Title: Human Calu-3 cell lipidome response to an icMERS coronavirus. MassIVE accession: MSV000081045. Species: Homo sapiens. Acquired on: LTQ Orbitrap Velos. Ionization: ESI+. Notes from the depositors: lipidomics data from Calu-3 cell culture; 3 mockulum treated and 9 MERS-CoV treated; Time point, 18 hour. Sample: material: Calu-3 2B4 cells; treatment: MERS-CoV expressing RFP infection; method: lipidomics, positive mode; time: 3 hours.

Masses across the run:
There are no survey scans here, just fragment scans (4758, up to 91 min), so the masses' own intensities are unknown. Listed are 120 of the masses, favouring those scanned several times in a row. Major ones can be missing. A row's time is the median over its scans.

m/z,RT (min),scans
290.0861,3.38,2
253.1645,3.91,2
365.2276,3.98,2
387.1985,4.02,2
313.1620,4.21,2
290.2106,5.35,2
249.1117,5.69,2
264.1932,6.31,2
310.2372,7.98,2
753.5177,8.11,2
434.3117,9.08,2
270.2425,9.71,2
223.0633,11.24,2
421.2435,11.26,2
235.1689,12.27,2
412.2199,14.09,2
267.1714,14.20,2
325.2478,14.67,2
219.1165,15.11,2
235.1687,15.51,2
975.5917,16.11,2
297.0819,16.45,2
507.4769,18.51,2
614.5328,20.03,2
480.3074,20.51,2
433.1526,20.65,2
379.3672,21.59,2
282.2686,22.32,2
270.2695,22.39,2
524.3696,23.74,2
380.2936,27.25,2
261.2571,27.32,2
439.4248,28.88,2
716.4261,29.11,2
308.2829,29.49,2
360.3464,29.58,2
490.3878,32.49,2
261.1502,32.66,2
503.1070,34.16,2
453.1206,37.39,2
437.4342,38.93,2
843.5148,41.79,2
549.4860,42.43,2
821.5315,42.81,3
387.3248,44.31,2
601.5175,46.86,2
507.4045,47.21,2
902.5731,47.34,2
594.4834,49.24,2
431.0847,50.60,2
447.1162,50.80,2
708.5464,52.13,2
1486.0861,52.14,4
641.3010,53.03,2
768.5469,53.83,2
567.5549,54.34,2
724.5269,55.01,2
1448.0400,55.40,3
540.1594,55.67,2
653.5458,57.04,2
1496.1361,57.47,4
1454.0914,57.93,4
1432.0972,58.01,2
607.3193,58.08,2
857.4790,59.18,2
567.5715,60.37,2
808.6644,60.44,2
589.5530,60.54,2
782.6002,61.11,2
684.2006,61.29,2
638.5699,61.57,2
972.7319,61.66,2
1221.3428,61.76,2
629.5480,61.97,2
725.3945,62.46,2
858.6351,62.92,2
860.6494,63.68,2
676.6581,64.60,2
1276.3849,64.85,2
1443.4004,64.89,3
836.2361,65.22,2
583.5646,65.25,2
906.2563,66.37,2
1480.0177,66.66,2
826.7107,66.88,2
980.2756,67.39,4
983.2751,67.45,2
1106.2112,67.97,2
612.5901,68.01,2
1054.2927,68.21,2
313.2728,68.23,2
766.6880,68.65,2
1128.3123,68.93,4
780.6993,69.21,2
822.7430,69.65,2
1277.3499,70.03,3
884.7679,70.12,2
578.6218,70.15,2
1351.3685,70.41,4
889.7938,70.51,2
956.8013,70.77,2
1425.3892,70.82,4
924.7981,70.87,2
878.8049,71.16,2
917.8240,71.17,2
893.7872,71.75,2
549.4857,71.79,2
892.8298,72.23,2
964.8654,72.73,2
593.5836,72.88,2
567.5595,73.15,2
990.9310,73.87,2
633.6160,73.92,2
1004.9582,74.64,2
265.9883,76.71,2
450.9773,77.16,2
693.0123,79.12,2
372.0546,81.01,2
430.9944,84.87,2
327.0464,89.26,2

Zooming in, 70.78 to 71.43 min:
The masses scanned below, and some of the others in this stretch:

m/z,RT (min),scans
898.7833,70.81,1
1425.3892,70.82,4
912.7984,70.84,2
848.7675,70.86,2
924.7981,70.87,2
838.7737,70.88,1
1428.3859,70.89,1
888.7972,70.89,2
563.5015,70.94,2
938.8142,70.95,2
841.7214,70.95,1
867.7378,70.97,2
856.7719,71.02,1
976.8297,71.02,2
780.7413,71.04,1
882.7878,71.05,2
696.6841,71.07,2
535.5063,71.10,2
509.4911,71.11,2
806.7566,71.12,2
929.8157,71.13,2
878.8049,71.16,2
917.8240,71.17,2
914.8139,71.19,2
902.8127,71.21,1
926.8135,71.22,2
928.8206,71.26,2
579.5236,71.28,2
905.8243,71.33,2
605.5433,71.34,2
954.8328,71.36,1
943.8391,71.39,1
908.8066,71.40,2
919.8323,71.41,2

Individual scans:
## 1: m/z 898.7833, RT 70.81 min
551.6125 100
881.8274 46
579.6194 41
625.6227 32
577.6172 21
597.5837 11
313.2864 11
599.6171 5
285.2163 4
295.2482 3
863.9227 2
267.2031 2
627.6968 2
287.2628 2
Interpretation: Tentative composition C57H104NO6+. This scan alone may not settle the call.
Peak formulas, by exact mass: 597.5837 C38H77O4+; 551.6125 C38H79O+

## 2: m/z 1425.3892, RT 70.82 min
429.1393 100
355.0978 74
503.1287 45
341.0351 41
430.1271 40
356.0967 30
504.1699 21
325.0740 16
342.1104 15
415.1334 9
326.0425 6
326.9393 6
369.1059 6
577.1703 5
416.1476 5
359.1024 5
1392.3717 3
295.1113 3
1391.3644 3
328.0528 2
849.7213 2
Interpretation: Reads as siloxane background ion. This scan alone may not settle the call.

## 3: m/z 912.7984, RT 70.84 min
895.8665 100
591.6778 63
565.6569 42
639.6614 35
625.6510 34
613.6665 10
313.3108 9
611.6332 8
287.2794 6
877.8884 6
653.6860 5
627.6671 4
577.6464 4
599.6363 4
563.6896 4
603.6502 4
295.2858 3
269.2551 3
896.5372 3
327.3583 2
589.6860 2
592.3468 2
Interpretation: The ion is C58H106NO6+.

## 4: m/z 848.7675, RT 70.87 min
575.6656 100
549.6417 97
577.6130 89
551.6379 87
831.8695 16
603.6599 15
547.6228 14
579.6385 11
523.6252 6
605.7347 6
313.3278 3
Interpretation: Tentative composition C53H102NO6+.

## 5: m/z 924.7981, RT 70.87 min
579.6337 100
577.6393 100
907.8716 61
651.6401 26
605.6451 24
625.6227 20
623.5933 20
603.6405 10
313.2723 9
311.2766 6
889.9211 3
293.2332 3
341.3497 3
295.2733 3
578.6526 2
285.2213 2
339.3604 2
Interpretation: Tentative composition C59H106NO6+.

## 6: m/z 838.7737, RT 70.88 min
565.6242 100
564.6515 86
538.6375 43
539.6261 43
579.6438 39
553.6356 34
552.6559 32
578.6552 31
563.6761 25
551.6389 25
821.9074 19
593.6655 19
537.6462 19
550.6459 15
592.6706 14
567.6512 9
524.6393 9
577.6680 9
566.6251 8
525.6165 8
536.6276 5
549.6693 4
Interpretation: Tentative composition C52H102NO6+. What was isolated is the M+2 isotope of that ion.

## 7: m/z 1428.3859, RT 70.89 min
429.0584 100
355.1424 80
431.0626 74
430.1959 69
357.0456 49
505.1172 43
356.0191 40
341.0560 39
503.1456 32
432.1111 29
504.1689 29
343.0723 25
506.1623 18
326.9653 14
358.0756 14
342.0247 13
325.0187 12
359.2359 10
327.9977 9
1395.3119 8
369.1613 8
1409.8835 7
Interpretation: Reads as siloxane background ion. This scan alone may not settle the call.

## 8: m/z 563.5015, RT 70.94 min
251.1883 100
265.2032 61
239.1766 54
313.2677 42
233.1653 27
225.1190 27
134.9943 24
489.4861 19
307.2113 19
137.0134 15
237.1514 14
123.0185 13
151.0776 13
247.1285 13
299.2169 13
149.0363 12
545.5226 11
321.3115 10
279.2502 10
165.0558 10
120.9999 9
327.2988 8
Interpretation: The ion is C36H67O4+. This scan alone may not settle the call.

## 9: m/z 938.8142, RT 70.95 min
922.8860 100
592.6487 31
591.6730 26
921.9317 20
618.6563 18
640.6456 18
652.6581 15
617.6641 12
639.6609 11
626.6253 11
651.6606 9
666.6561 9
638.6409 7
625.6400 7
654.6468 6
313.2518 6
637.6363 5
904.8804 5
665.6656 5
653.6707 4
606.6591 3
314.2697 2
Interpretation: Tentative composition C60H108NO6+. This scan alone may not settle the call.

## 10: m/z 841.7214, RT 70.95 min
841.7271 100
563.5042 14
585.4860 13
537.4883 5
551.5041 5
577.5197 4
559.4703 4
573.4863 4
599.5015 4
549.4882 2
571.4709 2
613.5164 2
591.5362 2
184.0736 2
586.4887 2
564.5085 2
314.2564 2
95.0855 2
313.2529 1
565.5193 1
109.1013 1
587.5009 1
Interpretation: C52H98NaO6+; most likely C52H98O6 as [M+Na]+. No structure assigned. Class: Glycerolipids.
Peak formulas, by exact mass: 841.7271 C52H98NaO6+ precursor; 613.5164 C38H70NaO4+; 599.5015 C37H68NaO4+; 591.5362 C38H71O4+; 587.5009 C36H68NaO4+; 585.4860 C36H66NaO4+; 571.4709 C35H64NaO4+; 563.5042 C36H67O4+; 551.5041 C35H67O4+; 537.4883 C34H65O4+; 313.2529 C22H33O+; 109.1013 C8H13+; 95.0855 C7H11+

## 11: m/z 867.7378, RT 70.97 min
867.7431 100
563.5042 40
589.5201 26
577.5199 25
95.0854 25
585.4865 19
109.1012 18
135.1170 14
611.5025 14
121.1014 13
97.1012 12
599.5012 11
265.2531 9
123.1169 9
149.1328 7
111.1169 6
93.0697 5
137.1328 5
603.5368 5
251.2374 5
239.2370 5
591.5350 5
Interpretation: Tentative composition C54H100NaO6+. This ion alone may not settle the call.
Peak formulas, by exact mass: 867.7431 C54H100NaO6+ precursor; 611.5025 C38H68NaO4+; 603.5368 C39H71O4+; 599.5012 C37H68NaO4+; 589.5201 C38H69O4+; 577.5199 C37H69O4+; 563.5042 C36H67O4+; 265.2531 C18H33O+; 251.2374 C17H31O+; 239.2370 C16H31O+; 149.1328 C11H17+; 137.1328 C10H17+; 135.1170 C10H15+; 123.1169 C9H15+; 121.1014 C9H13+; 111.1169 C8H15+; 109.1012 C8H13+; 97.1012 C7H13+; 95.0854 C7H11+; 93.0697 C7H9+

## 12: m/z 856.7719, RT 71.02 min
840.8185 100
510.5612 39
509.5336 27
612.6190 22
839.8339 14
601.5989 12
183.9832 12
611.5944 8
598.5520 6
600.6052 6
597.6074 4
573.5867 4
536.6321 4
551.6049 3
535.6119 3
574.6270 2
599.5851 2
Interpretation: Tentative composition C55H102NO5+. This scan alone may not settle the call.

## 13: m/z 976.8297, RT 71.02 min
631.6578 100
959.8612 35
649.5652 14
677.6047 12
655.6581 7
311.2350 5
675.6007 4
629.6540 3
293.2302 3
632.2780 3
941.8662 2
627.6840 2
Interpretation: The ion is C63H110NO6+. This scan alone may not settle the call.

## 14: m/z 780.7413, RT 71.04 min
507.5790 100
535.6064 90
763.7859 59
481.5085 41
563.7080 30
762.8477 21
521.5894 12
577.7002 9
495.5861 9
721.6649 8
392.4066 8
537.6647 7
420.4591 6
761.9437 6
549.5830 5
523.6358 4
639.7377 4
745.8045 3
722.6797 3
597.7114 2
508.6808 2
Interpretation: Tentative composition C49H98NO5+.

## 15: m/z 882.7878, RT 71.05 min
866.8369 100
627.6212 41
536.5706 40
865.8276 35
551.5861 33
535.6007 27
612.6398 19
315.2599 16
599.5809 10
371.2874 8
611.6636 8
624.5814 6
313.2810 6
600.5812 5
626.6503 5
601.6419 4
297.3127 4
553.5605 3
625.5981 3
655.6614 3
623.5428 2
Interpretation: Tentative composition C57H104NO5+. This scan alone may not settle the call.

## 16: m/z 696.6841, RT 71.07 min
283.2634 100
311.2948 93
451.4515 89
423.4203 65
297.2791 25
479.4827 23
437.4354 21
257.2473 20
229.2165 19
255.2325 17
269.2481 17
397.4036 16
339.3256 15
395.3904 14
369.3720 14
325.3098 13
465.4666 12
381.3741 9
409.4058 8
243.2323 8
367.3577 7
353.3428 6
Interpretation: C44H90NO4+; most likely C44H86O4 as [M+NH4]+. No structure assigned.
Peak formulas, by exact mass: 479.4827 C32H63O2+; 465.4666 C31H61O2+; 451.4515 C30H59O2+; 437.4354 C29H57O2+; 423.4203 C28H55O2+; 409.4058 C27H53O2+; 397.4036 C26H53O2+; 395.3904 C26H51O2+; 381.3741 C25H49O2+; 369.3720 C24H49O2+; 367.3577 C24H47O2+; 353.3428 C23H45O2+; 339.3256 C22H43O2+; 325.3098 C21H41O2+; 311.2948 C20H39O2+; 297.2791 C19H37O2+; 283.2634 C18H35O2+; 269.2481 C17H33O2+; 257.2473 C16H33O2+; 255.2325 C16H31O2+; 243.2323 C15H31O2+; 229.2165 C14H29O2+

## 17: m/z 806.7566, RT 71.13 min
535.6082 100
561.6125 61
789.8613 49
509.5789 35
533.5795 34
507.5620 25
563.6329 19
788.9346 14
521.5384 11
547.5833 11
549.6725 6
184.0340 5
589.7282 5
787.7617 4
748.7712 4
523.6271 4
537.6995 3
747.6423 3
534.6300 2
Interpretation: Tentative composition C51H100NO5+. This scan alone may not settle the call.

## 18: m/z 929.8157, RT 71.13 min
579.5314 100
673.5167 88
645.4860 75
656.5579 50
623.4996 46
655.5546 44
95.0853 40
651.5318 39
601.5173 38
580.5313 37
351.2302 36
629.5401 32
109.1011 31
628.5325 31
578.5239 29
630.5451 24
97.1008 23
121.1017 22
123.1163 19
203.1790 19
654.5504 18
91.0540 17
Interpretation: Low-mass fragments fit 123.1163 C9H15+, 121.1017 C9H13+, 109.1011 C8H13+, 97.1008 C7H13+, 95.0853 C7H11+, 91.0540 C7H7+. Often a marker: 91.0540 (benzyl or tropylium); isomers are possible.

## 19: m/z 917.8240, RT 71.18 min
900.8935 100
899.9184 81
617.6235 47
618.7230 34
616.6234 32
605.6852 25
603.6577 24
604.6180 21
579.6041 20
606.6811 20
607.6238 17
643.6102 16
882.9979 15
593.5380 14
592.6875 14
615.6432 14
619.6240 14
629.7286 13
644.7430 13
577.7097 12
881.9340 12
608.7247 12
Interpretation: Tentative composition C57H109N2O6+. This scan alone may not settle the call.

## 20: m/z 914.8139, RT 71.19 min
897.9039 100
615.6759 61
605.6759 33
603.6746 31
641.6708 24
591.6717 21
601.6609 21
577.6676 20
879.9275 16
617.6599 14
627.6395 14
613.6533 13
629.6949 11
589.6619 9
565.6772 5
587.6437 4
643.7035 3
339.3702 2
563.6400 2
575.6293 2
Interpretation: Tentative composition C58H108NO6+. This scan alone may not settle the call.

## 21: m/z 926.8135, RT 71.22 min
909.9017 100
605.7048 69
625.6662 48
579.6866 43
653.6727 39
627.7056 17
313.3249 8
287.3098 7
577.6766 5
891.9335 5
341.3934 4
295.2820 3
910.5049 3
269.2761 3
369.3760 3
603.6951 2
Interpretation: Tentative composition C59H108NO6+.

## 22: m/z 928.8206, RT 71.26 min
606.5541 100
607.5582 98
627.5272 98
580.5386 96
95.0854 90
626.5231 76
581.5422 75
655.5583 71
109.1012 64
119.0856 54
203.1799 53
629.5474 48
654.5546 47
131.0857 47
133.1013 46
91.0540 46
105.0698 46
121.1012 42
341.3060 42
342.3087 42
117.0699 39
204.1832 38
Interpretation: The ion is C59H108NO6+. Class: Glycerolipids. What was isolated is the M+2 isotope of that ion.

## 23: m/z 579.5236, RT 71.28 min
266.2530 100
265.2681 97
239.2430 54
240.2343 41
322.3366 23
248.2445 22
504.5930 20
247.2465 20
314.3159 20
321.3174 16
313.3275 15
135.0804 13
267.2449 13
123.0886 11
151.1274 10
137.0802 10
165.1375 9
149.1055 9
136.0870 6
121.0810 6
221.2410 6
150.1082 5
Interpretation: Low-mass fragments fit 136.0870 C7H10N3+, 135.0804 C9H11O+.

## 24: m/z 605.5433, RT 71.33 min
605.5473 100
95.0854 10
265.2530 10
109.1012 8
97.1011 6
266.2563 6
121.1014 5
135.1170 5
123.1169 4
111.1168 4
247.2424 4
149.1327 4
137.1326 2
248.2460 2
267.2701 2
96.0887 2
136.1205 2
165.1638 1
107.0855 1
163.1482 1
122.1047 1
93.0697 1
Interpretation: Low-mass fragments fit 165.1638 C12H21+, 163.1482 C12H19+, 149.1327 C11H17+, 137.1326 C10H17+, 135.1170 C10H15+, 123.1169 C9H15+, 121.1014 C9H13+, 111.1168 C8H15+, 109.1012 C8H13+, 107.0855 C8H11+, 97.1011 C7H13+, 95.0854 C7H11+, 93.0697 C7H9+.

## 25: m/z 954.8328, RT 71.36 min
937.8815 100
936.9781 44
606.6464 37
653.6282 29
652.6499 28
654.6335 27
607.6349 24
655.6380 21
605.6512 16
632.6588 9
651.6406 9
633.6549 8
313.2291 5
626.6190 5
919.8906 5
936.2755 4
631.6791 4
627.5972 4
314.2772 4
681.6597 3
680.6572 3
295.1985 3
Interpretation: Tentative composition C61H110NO6+. What was isolated is the M+2 isotope of that ion.

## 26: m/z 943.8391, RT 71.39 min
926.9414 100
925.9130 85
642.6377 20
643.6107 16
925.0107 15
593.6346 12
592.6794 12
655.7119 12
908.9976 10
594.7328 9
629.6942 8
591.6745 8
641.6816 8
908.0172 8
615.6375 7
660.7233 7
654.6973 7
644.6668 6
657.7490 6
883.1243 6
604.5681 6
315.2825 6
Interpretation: The ion is C59H111N2O6+. This ion alone may not settle the call.

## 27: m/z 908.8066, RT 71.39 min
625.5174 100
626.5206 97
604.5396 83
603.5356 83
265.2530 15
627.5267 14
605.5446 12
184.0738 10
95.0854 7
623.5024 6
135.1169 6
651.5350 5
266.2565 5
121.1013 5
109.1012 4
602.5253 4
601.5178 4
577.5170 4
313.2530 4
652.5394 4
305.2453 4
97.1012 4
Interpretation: Low-mass fragments fit 135.1169 C10H15+, 95.0854 C7H11+.

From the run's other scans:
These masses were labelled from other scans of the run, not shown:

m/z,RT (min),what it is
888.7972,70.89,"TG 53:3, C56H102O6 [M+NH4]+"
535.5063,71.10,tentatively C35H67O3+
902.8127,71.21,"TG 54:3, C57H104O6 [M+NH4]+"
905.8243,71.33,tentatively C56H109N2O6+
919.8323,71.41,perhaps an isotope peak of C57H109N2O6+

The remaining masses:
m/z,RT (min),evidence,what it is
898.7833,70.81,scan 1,tentatively C57H104NO6+
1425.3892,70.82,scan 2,probably a siloxane background ion
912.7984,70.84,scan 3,probably C58H106NO6+
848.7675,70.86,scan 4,tentatively C53H102NO6+
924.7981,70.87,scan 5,tentatively C59H106NO6+
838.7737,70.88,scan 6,perhaps an isotope peak of C52H102NO6+
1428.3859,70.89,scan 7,probably a siloxane background ion
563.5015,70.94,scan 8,probably C36H67O4+
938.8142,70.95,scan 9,tentatively C60H108NO6+
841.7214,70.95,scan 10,probably C52H98O6 [M+Na]+
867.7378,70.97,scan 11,tentatively C54H100NaO6+
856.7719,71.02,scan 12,tentatively C55H102NO5+
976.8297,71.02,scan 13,probably C63H110NO6+
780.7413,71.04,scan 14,tentatively C49H98NO5+
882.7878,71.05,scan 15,tentatively C57H104NO5+
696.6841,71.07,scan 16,probably C44H86O4 [M+NH4]+
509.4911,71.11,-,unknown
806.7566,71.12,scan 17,tentatively C51H100NO5+
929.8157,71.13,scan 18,unknown
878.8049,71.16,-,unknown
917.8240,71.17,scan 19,tentatively C57H109N2O6+
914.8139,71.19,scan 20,tentatively C58H108NO6+
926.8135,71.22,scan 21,tentatively C59H108NO6+
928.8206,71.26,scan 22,perhaps an isotope peak of C59H108NO6+
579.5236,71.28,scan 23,unknown
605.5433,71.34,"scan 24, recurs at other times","unknown (perhaps background, or a peak's tail)"
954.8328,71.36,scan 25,perhaps an isotope peak of C61H110NO6+
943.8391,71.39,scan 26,probably C59H111N2O6+
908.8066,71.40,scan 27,unknown